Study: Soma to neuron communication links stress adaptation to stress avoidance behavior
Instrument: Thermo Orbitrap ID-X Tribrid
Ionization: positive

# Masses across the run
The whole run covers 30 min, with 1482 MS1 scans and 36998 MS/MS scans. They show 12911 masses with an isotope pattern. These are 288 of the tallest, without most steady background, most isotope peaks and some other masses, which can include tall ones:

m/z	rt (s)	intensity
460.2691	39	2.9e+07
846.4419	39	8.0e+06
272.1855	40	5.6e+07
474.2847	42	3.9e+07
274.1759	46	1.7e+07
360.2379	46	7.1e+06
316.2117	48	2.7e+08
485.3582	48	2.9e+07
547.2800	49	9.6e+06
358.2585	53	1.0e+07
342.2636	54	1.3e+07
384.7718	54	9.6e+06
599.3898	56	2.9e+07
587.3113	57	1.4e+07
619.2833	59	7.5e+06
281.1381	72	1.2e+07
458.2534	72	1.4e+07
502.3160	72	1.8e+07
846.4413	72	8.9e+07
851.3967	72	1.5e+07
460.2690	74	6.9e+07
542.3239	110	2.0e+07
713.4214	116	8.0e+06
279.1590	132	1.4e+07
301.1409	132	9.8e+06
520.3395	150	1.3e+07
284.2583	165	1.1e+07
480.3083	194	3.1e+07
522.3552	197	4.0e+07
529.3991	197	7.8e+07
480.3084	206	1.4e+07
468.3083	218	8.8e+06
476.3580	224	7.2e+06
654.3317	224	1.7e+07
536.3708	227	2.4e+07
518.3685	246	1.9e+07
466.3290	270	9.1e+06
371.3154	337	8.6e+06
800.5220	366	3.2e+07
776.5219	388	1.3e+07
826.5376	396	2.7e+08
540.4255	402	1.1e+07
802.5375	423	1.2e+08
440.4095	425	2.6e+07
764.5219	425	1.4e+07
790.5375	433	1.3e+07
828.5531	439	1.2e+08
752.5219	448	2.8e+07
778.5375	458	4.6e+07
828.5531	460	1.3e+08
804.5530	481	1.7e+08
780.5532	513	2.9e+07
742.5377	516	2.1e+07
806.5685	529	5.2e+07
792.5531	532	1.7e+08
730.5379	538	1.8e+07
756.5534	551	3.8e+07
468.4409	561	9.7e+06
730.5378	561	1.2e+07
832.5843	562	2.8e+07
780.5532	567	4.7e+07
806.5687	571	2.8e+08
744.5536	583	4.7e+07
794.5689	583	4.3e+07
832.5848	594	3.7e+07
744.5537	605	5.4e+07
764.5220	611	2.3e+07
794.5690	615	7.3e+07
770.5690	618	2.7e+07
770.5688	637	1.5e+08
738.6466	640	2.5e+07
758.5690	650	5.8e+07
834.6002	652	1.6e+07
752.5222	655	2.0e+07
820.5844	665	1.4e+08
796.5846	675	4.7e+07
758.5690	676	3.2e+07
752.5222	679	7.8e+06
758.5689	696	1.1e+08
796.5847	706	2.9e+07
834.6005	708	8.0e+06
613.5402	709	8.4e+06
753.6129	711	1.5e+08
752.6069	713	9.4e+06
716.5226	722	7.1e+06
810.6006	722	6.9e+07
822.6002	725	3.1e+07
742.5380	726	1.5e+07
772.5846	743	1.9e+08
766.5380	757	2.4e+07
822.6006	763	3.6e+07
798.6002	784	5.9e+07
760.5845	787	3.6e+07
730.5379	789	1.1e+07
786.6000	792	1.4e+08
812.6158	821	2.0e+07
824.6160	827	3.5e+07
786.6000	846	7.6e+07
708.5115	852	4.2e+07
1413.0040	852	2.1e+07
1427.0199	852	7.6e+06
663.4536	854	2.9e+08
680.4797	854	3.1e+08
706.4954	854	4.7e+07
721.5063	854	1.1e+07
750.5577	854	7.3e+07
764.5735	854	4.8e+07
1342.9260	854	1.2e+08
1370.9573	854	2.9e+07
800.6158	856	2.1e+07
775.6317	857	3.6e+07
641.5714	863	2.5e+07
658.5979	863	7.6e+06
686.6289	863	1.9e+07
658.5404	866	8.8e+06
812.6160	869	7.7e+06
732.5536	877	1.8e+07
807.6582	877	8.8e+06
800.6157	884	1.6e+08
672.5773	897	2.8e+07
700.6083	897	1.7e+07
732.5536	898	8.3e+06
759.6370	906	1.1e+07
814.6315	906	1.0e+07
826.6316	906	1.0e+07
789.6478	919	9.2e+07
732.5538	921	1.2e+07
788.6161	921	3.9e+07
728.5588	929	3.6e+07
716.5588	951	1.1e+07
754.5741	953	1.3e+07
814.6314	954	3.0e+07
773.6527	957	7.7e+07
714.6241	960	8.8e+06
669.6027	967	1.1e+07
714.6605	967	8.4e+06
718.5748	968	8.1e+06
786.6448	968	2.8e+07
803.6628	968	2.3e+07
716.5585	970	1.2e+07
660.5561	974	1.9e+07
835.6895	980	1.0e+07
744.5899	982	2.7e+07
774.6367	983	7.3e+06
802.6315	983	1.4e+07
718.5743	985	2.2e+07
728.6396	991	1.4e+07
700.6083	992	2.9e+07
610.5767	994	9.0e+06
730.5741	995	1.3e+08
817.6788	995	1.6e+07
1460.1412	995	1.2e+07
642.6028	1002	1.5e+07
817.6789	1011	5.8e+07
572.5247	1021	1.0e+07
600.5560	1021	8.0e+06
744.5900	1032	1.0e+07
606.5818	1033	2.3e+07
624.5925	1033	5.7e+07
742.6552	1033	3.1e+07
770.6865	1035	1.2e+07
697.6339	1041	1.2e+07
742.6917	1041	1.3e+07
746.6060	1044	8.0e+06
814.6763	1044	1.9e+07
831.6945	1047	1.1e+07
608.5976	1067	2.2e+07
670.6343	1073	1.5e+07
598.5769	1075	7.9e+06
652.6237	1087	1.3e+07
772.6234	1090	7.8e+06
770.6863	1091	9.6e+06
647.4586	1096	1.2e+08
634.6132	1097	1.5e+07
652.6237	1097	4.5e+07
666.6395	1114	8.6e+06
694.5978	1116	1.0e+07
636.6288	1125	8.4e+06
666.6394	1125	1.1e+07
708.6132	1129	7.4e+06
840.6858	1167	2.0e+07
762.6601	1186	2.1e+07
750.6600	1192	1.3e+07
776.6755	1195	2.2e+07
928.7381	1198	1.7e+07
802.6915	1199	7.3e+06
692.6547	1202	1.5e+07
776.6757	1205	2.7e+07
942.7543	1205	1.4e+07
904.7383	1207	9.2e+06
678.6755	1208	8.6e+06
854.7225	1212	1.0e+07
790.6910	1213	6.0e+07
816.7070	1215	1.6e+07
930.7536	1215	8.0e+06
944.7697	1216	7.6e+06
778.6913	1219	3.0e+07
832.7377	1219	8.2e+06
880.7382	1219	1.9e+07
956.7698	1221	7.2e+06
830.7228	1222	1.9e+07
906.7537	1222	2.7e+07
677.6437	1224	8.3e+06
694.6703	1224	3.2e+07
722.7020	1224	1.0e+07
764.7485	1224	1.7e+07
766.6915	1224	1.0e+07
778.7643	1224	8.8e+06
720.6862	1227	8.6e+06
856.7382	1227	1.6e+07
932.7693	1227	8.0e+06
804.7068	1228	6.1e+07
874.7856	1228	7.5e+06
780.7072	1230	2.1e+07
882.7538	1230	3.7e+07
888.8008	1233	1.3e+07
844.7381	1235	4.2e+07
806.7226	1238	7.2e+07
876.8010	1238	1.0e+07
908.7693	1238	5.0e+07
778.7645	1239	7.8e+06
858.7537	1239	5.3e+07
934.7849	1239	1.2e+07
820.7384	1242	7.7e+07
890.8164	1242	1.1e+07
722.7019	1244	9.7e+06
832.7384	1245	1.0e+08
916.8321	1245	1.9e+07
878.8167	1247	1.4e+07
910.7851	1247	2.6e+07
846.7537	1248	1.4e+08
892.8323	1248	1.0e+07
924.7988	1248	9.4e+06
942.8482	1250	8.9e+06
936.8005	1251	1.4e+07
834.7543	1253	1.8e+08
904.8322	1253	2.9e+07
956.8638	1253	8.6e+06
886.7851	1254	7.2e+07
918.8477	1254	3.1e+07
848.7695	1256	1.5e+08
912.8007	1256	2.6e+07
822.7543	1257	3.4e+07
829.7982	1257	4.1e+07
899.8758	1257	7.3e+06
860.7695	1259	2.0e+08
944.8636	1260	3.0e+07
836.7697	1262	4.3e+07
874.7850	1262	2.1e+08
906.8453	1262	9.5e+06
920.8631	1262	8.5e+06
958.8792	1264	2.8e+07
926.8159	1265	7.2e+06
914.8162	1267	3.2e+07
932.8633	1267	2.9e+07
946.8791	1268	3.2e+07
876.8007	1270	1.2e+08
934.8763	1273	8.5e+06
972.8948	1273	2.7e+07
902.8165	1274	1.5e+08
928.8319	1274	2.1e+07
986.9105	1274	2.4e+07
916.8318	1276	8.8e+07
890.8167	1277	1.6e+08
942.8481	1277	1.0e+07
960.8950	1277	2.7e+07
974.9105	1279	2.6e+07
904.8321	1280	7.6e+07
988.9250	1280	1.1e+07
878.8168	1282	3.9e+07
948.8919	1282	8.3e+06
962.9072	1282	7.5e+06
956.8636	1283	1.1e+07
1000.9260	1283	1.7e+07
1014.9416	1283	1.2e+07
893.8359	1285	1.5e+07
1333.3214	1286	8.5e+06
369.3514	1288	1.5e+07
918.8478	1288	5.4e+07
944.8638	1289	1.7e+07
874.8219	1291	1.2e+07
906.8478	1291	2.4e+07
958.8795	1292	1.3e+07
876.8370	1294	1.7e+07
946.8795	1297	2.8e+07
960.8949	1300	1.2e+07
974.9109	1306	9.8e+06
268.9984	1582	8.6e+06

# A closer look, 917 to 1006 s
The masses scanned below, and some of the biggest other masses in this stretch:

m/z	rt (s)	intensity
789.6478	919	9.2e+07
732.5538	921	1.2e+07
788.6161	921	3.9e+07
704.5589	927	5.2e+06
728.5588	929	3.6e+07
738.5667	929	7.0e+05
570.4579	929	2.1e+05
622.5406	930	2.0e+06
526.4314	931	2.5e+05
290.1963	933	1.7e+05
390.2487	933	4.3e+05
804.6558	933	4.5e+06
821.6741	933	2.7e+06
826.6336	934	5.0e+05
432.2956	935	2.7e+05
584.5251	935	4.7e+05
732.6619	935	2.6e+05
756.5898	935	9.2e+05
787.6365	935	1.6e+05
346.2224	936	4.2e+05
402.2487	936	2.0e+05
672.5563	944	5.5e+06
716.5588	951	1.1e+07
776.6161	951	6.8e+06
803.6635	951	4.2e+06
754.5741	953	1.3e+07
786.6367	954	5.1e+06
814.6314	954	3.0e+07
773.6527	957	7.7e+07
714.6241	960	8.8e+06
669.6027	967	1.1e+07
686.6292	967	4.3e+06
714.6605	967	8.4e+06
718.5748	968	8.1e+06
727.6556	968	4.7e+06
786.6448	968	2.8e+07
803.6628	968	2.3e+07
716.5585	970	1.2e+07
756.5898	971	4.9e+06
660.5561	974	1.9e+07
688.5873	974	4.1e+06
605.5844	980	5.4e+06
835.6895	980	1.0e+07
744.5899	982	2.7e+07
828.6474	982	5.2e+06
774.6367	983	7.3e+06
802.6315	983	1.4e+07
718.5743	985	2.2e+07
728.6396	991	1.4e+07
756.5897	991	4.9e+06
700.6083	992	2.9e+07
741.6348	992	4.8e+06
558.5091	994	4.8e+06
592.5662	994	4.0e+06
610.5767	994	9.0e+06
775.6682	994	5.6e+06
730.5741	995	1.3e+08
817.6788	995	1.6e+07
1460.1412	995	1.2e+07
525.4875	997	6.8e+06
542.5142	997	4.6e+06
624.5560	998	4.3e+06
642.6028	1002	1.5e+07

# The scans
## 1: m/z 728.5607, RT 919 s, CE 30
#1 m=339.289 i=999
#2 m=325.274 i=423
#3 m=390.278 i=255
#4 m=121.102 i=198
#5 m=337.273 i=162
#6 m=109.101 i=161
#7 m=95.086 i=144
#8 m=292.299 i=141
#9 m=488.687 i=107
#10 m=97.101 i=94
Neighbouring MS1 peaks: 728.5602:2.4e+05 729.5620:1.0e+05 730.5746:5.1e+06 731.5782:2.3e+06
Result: Likely formula C41H78NO7P ([M+H]+, ion C41H79NO7P+). Class: Glycerophospholipids.
Peaks:
m/z 95.086 C7H11+
m/z 97.101 C7H13+
m/z 109.101 C8H13+
m/z 121.102 C9H13+
m/z 292.299 C20H38N+
m/z 325.274 C20H37O3+
m/z 337.273 C21H37O3+
m/z 339.289 C21H39O3+
m/z 390.278 C27H36NO+

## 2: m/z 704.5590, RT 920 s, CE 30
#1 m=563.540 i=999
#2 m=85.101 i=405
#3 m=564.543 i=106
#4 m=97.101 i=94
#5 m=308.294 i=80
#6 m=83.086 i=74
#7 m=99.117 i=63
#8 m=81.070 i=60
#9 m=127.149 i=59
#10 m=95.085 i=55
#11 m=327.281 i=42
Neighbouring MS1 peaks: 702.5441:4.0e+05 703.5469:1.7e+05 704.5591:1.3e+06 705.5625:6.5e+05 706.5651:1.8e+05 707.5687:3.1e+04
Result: The ion is C39H79NO7P+. Class: Glycerophospholipids.
Peaks:
m/z 81.070 C6H9+
m/z 83.086 C6H11+
m/z 85.101 C6H13+
m/z 95.085 C7H11+
m/z 97.101 C7H13+
m/z 99.117 C7H15+
m/z 127.149 C9H19+
m/z 308.294 C20H38NO+
m/z 563.540 C37H71O3+

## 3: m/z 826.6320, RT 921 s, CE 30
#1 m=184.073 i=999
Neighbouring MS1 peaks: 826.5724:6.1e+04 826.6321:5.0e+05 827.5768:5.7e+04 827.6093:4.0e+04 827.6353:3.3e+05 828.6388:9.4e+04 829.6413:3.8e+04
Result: Likely formula C47H88NO8P ([M+H]+, ion C47H89NO8P+). Class: Glycerophospholipids.
Peaks:
m/z 184.073 C5H15NO4P+

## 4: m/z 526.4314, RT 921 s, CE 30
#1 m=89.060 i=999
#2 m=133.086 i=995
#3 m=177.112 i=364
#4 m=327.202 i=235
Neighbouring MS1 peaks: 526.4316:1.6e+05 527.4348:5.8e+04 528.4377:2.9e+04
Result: Likely formula C27H56O8 ([M+NH4]+, ion C27H60NO8+). Class: Organooxygen compounds.
Chance of each structure for C27H56O8 [M+NH4]+:
CCCCCCCCCCCCCOCCOCCOCCOCCOCCOCCOCCO, p=0.19
CCCCCCCCCCCC(C)OCCOCCOCCOCCOCCOCCOCCO (in silico), p=0.10
none of these, p=0.71
Peaks:
m/z 327.202 C14H31O8+

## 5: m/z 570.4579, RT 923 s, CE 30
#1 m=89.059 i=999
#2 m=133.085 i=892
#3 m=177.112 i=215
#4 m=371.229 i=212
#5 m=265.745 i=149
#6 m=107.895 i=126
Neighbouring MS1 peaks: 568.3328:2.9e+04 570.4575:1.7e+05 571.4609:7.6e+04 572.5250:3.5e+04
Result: Likely formula C29H60O9 ([M+NH4]+, ion C29H64NO9+). Class: Organooxygen compounds.
Chance of each structure for C29H60O9 [M+NH4]+:
CCCCCCCCCCCC(C)OCCOCCOCCOCCOCCOCCOCCOCCO, p=0.26
CCCCCCCCCCCCCOCCOCCOCCOCCOCCOCCOCCOCCO, p=0.14
CCCCCCCCCCC(CC)OCCOCCOCCOCCOCCOCCOCCOCCO (in silico), p=0.04
CCCCCCC(CCCCCC)OCCOCCOCCOCCOCCOCCOCCOCCO (in silico), p=0.03
none of these, p=0.53
Peaks:
m/z 89.059 C4H9O2+
m/z 133.085 C6H13O3+
m/z 177.112 C8H17O4+

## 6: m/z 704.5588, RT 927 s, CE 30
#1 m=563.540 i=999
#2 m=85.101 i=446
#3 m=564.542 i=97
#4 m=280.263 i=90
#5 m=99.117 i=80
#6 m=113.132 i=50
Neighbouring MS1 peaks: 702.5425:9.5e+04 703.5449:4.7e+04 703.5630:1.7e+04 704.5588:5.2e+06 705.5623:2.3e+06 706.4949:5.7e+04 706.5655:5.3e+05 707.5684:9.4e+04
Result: The ion is C39H79NO7P+. Class: Glycerophospholipids.
Peaks:
m/z 85.101 C6H13+
m/z 99.117 C7H15+
m/z 113.132 C8H17+
m/z 280.263 C18H34NO+
m/z 563.540 C37H71O3+

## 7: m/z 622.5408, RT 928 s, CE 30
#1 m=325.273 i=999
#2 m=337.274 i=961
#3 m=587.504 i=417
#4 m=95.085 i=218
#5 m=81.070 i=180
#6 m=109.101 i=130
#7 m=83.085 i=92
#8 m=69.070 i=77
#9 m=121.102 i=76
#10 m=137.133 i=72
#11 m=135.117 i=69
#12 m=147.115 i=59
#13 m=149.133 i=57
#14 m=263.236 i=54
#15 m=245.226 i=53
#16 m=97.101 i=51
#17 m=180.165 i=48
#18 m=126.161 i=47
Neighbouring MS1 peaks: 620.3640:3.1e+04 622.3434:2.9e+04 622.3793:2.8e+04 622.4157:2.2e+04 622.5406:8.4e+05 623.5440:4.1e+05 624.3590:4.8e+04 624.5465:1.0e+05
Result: Fragments are those of a diacylglycerol. Mass fits DG 17:1_18:2, C38H68O5, as [M+NH4]+.
Peaks:
m/z 69.070 C5H9+
m/z 81.070 C6H9+
m/z 83.085 C6H11+
m/z 95.085 C7H11+
m/z 97.101 C7H13+
m/z 109.101 C8H13+
m/z 121.102 C9H13+
m/z 135.117 C10H15+
m/z 137.133 C10H17+
m/z 149.133 C11H17+
m/z 245.226 C18H29+
m/z 263.236 C18H31O+
m/z 325.273 C20H37O3+
m/z 337.274 C21H37O3+
m/z 587.504 C38H67O4+ loss of H2O + NH3

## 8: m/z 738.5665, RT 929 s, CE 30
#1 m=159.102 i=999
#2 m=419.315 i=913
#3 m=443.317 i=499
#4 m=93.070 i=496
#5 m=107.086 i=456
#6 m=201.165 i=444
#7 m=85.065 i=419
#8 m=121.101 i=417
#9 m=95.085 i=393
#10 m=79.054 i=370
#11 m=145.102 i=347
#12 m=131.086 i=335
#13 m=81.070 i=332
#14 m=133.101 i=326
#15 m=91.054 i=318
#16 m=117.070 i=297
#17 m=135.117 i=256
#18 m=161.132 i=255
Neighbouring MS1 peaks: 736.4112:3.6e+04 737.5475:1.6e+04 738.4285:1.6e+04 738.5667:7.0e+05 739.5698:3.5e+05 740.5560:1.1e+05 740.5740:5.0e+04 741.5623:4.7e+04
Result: Best ion formula, uncertain: C46H76NO6+.
Peaks:
m/z 79.054 C6H7+
m/z 81.070 C6H9+
m/z 85.065 C5H9O+
m/z 91.054 C7H7+
m/z 93.070 C7H9+
m/z 95.085 C7H11+
m/z 107.086 C8H11+
m/z 117.070 C9H9+
m/z 121.101 C9H13+
m/z 131.086 C10H11+
m/z 133.101 C10H13+
m/z 135.117 C10H15+
m/z 145.102 C11H13+
m/z 159.102 C8H15O3+
m/z 161.132 C12H17+
m/z 419.315 C26H43O4+

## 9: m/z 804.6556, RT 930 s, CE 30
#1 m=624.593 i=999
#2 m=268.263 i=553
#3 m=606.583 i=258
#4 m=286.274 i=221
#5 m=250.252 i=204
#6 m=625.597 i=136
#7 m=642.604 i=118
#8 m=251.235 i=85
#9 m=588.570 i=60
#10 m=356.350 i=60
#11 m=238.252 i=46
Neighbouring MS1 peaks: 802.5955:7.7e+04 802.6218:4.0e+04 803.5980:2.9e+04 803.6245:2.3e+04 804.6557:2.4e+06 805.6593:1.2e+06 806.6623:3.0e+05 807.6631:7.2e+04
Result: Lipid HexCer 39:0;O4 (C45H89NO10, [M+H]+); chains and positions are not fixed.
Peaks:
m/z 238.252 C16H32N+
m/z 250.252 C17H32N+
m/z 268.263 C17H34NO+
m/z 286.274 C17H36NO2+
m/z 624.593 C39H78NO4+

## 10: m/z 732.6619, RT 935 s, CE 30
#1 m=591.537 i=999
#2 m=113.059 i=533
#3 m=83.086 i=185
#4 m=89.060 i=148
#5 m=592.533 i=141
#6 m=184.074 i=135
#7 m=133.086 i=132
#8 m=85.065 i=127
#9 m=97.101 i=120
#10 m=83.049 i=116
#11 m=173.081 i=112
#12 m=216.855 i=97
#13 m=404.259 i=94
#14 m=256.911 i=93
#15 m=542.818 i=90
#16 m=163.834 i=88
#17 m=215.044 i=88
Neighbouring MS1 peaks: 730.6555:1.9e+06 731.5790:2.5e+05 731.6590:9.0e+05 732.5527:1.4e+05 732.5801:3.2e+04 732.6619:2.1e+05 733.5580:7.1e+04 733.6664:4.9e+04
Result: By mass alone: 173.081 C8H13O4+, 133.086 C6H13O3+, 113.059 C6H9O2+, 97.101 C7H13+, 89.060 C4H9O2+, 85.065 C5H9O+, 83.086 C6H11+, 83.049 C5H7O+. Formula: undetermined. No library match.

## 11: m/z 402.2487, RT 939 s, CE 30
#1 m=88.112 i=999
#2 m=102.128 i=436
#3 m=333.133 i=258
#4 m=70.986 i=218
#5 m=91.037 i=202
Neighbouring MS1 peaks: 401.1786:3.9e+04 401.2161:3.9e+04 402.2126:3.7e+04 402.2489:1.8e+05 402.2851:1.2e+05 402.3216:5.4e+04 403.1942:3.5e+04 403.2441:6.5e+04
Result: Best ion formula, uncertain: C20H36NO7+. This scan alone may not settle the call. The spectrum may be mixed.
Peaks:
m/z 88.112 C5H14N+
m/z 102.128 C6H16N+

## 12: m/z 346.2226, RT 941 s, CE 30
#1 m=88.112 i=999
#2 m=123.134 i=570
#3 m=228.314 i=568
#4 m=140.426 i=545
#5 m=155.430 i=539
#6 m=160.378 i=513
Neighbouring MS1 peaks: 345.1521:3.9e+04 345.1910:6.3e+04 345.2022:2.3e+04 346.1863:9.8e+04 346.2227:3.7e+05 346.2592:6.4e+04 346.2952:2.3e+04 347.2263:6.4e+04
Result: Best ion formula, uncertain: C17H32NO6+. This scan alone may not settle the call. Some main peaks are unassigned, so the spectrum may be mixed.

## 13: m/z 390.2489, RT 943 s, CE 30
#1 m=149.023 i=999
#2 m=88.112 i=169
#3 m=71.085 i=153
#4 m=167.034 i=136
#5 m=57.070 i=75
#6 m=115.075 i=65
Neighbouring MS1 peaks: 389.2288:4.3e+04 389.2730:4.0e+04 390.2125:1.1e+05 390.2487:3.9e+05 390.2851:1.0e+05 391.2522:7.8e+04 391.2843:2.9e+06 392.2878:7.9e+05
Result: Best ion formula, uncertain: C19H36NO7+. This ion alone may not settle the call.
Peaks:
m/z 57.070 C4H9+
m/z 71.085 C5H11+
m/z 88.112 C5H14N+
m/z 115.075 C6H11O2+
m/z 149.023 C8H5O3+
m/z 167.034 C8H7O4+

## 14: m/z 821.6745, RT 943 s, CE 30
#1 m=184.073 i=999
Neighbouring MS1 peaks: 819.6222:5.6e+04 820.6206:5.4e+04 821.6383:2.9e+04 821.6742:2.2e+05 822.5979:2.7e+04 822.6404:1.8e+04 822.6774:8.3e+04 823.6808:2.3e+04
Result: Best ion formula, uncertain: C45H94N2O8P+.
Peaks:
m/z 184.073 C5H15NO4P+

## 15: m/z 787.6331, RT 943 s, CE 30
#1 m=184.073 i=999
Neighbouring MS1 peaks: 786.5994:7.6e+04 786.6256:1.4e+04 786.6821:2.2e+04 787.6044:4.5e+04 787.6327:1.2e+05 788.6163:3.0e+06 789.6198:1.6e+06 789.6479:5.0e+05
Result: Best ion formula, uncertain: C44H88N2O7P+.
Peaks:
m/z 184.073 C5H15NO4P+

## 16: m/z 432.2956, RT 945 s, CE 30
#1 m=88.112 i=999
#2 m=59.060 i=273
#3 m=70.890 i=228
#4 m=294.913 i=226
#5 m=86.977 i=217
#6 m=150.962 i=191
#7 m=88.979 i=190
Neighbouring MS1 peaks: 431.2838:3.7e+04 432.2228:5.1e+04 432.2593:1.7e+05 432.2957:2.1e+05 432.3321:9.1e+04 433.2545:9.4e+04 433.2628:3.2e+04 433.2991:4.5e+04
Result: Best ion formula, uncertain: C22H42NO7+. This scan alone may not settle the call. Some main peaks are unassigned, so the spectrum may be mixed. The spectrum may be mixed.

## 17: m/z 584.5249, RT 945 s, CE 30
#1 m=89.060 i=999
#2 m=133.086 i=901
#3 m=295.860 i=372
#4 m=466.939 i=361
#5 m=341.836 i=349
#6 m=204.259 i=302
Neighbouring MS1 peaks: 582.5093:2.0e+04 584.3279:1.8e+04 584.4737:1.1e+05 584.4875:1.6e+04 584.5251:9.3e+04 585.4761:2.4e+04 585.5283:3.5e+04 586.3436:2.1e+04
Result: Best ion formula, uncertain: C35H70NO5+. The spectrum may be mixed.

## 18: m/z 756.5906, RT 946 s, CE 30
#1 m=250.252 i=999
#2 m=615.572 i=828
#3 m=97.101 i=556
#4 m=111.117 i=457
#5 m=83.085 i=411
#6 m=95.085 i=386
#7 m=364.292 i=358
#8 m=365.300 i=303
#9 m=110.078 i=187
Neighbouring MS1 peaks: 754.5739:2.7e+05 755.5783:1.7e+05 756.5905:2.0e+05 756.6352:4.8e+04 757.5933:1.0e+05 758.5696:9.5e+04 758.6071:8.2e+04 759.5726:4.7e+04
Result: Probably PE 38:1, C43H84NO8P, as [M+H-H2O]+.
Peaks:
m/z 83.085 C6H11+
m/z 95.085 C7H11+
m/z 97.101 C7H13+
m/z 111.117 C8H15+
m/z 250.252 C17H32N+

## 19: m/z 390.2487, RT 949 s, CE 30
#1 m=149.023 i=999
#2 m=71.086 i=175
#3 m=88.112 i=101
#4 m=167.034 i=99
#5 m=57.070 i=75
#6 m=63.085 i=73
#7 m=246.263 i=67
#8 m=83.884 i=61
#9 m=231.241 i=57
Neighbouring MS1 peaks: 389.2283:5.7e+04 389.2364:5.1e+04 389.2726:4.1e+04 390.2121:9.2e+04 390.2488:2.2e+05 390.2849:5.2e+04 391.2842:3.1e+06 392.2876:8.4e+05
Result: By mass alone: 88.112 C5H14N+, 71.086 C5H11+, 57.070 C4H9+. Formula: undetermined. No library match.

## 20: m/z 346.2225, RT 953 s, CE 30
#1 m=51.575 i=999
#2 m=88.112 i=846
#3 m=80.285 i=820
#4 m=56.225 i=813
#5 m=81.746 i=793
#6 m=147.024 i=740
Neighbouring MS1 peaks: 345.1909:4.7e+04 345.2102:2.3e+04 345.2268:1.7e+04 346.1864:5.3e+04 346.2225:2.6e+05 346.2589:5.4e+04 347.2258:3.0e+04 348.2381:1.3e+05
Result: Best ion formula, uncertain: C17H32NO6+. This scan alone may not settle the call. Some main peaks are unassigned, so the spectrum may be mixed.

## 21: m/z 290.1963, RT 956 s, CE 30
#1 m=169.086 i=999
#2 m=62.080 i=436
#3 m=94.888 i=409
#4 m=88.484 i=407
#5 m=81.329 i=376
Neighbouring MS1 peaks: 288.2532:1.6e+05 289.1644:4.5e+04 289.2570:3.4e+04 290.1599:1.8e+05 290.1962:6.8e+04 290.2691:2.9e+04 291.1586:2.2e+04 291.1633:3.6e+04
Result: Best ion formula, uncertain: C14H28NO5+. This scan alone may not settle the call. Some main peaks are unassigned, so the spectrum may be mixed. The spectrum may be mixed.

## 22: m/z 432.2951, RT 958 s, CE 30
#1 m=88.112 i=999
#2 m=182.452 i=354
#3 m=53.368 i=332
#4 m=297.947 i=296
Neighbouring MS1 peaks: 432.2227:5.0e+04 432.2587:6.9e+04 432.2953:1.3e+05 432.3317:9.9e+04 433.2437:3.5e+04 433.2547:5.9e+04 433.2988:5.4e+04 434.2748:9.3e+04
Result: Best ion formula, uncertain: C22H42NO7+. This scan alone may not settle the call. The spectrum may be mixed.
Peaks:
m/z 88.112 C5H14N+

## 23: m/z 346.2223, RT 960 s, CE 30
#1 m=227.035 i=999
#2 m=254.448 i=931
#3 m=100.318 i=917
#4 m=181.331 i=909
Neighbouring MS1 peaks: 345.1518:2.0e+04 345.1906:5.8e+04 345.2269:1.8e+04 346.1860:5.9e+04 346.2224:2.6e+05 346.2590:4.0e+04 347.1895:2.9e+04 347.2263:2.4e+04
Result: Best ion formula, uncertain: C17H32NO6+. This scan alone may not settle the call. Some main peaks are unassigned, so the spectrum may be mixed.

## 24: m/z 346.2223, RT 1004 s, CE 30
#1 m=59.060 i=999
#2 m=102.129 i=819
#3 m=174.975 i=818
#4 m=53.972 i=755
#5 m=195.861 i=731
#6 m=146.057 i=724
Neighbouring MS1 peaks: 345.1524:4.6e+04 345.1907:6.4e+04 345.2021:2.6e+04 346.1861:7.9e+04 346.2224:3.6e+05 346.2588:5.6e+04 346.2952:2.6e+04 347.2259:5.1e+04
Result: Best ion formula, uncertain: C17H32NO6+. This scan alone may not settle the call. Some main peaks are unassigned, so the spectrum may be mixed.

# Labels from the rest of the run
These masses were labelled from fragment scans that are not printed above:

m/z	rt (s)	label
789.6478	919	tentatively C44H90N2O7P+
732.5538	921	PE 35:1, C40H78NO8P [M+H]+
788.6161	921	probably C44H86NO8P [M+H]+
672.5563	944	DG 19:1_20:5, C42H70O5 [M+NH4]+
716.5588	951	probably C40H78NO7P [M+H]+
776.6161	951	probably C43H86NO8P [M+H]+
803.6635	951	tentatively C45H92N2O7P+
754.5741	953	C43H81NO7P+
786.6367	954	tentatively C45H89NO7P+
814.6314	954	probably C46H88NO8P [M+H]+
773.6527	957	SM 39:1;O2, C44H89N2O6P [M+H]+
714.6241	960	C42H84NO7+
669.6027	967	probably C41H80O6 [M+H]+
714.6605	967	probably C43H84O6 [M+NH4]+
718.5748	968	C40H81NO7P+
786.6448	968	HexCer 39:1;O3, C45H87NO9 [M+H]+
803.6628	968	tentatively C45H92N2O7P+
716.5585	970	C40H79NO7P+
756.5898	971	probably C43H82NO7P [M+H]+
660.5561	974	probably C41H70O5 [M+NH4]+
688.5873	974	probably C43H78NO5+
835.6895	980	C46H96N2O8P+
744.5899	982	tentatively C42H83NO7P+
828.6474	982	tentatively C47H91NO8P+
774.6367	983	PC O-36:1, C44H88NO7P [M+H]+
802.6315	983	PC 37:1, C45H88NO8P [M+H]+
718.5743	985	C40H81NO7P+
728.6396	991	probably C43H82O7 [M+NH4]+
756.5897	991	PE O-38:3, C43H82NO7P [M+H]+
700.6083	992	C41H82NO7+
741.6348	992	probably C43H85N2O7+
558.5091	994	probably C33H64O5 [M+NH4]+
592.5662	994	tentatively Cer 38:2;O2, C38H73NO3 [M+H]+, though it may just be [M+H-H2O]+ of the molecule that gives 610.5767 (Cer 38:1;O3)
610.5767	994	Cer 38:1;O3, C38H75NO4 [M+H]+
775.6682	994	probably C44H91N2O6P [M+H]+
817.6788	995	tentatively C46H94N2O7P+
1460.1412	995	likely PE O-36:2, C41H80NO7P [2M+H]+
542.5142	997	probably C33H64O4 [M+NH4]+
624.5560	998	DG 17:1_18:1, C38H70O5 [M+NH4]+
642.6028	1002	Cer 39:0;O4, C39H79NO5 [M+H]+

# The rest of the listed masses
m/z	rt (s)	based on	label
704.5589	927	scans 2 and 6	C39H79NO7P+
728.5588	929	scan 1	probably C41H78NO7P [M+H]+
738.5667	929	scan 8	tentatively C46H76NO6+
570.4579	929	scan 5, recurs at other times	probably C29H60O9 [M+NH4]+ (perhaps background, or a peak's tail)
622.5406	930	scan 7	DG 17:1_18:2, C38H68O5 [M+NH4]+
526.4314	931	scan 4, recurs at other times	probably C27H56O8 [M+NH4]+ (perhaps background, or a peak's tail)
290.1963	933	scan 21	tentatively C14H28NO5+ (the spectrum may be mixed)
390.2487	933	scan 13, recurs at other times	tentatively C19H36NO7+ (perhaps background, or a peak's tail)
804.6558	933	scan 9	HexCer 39:0;O4, C45H89NO10 [M+H]+
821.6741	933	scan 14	tentatively C45H94N2O8P+
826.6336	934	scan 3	probably C47H88NO8P [M+H]+
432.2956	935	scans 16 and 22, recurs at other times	tentatively C22H42NO7+ (the spectrum may be mixed) (perhaps background, or a peak's tail)
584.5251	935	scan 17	tentatively C35H70NO5+ (the spectrum may be mixed)
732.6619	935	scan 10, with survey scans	probably an isotope peak of 730.6556
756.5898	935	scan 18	likely PE 38:1, C43H84NO8P [M+H-H2O]+
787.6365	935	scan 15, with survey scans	probably an isotope peak of 786.6369, and not the ion that its scan alone suggests
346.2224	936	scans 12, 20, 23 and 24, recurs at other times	tentatively C17H32NO6+ (the spectrum may be mixed) (perhaps background, or a peak's tail)
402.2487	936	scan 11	tentatively C20H36NO7+ (the spectrum may be mixed)
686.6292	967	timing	probably [M+NH4]+ of the molecule that gives 669.6027 (C41H80O6)
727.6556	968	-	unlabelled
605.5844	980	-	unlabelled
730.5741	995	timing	probably [M+H]+ of the molecule that gives 1460.1412 (likely PE O-36:2)
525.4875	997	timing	probably [M+H]+ of the molecule that gives 542.5142 (C33H64O4)

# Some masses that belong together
- At 967 s, 2 masses probably come from one molecule, C41H80O6: 669.6027 [M+H]+ and 686.6292 [M+NH4]+.
- At 995 s, 2 masses probably come from one molecule, likely PE O-36:2 (C41H80NO7P): 1460.1412 [2M+H]+ and 730.5741 [M+H]+.
- At 997 s, 2 masses probably come from one molecule, C33H64O4: 542.5142 [M+NH4]+ and 525.4875 [M+H]+.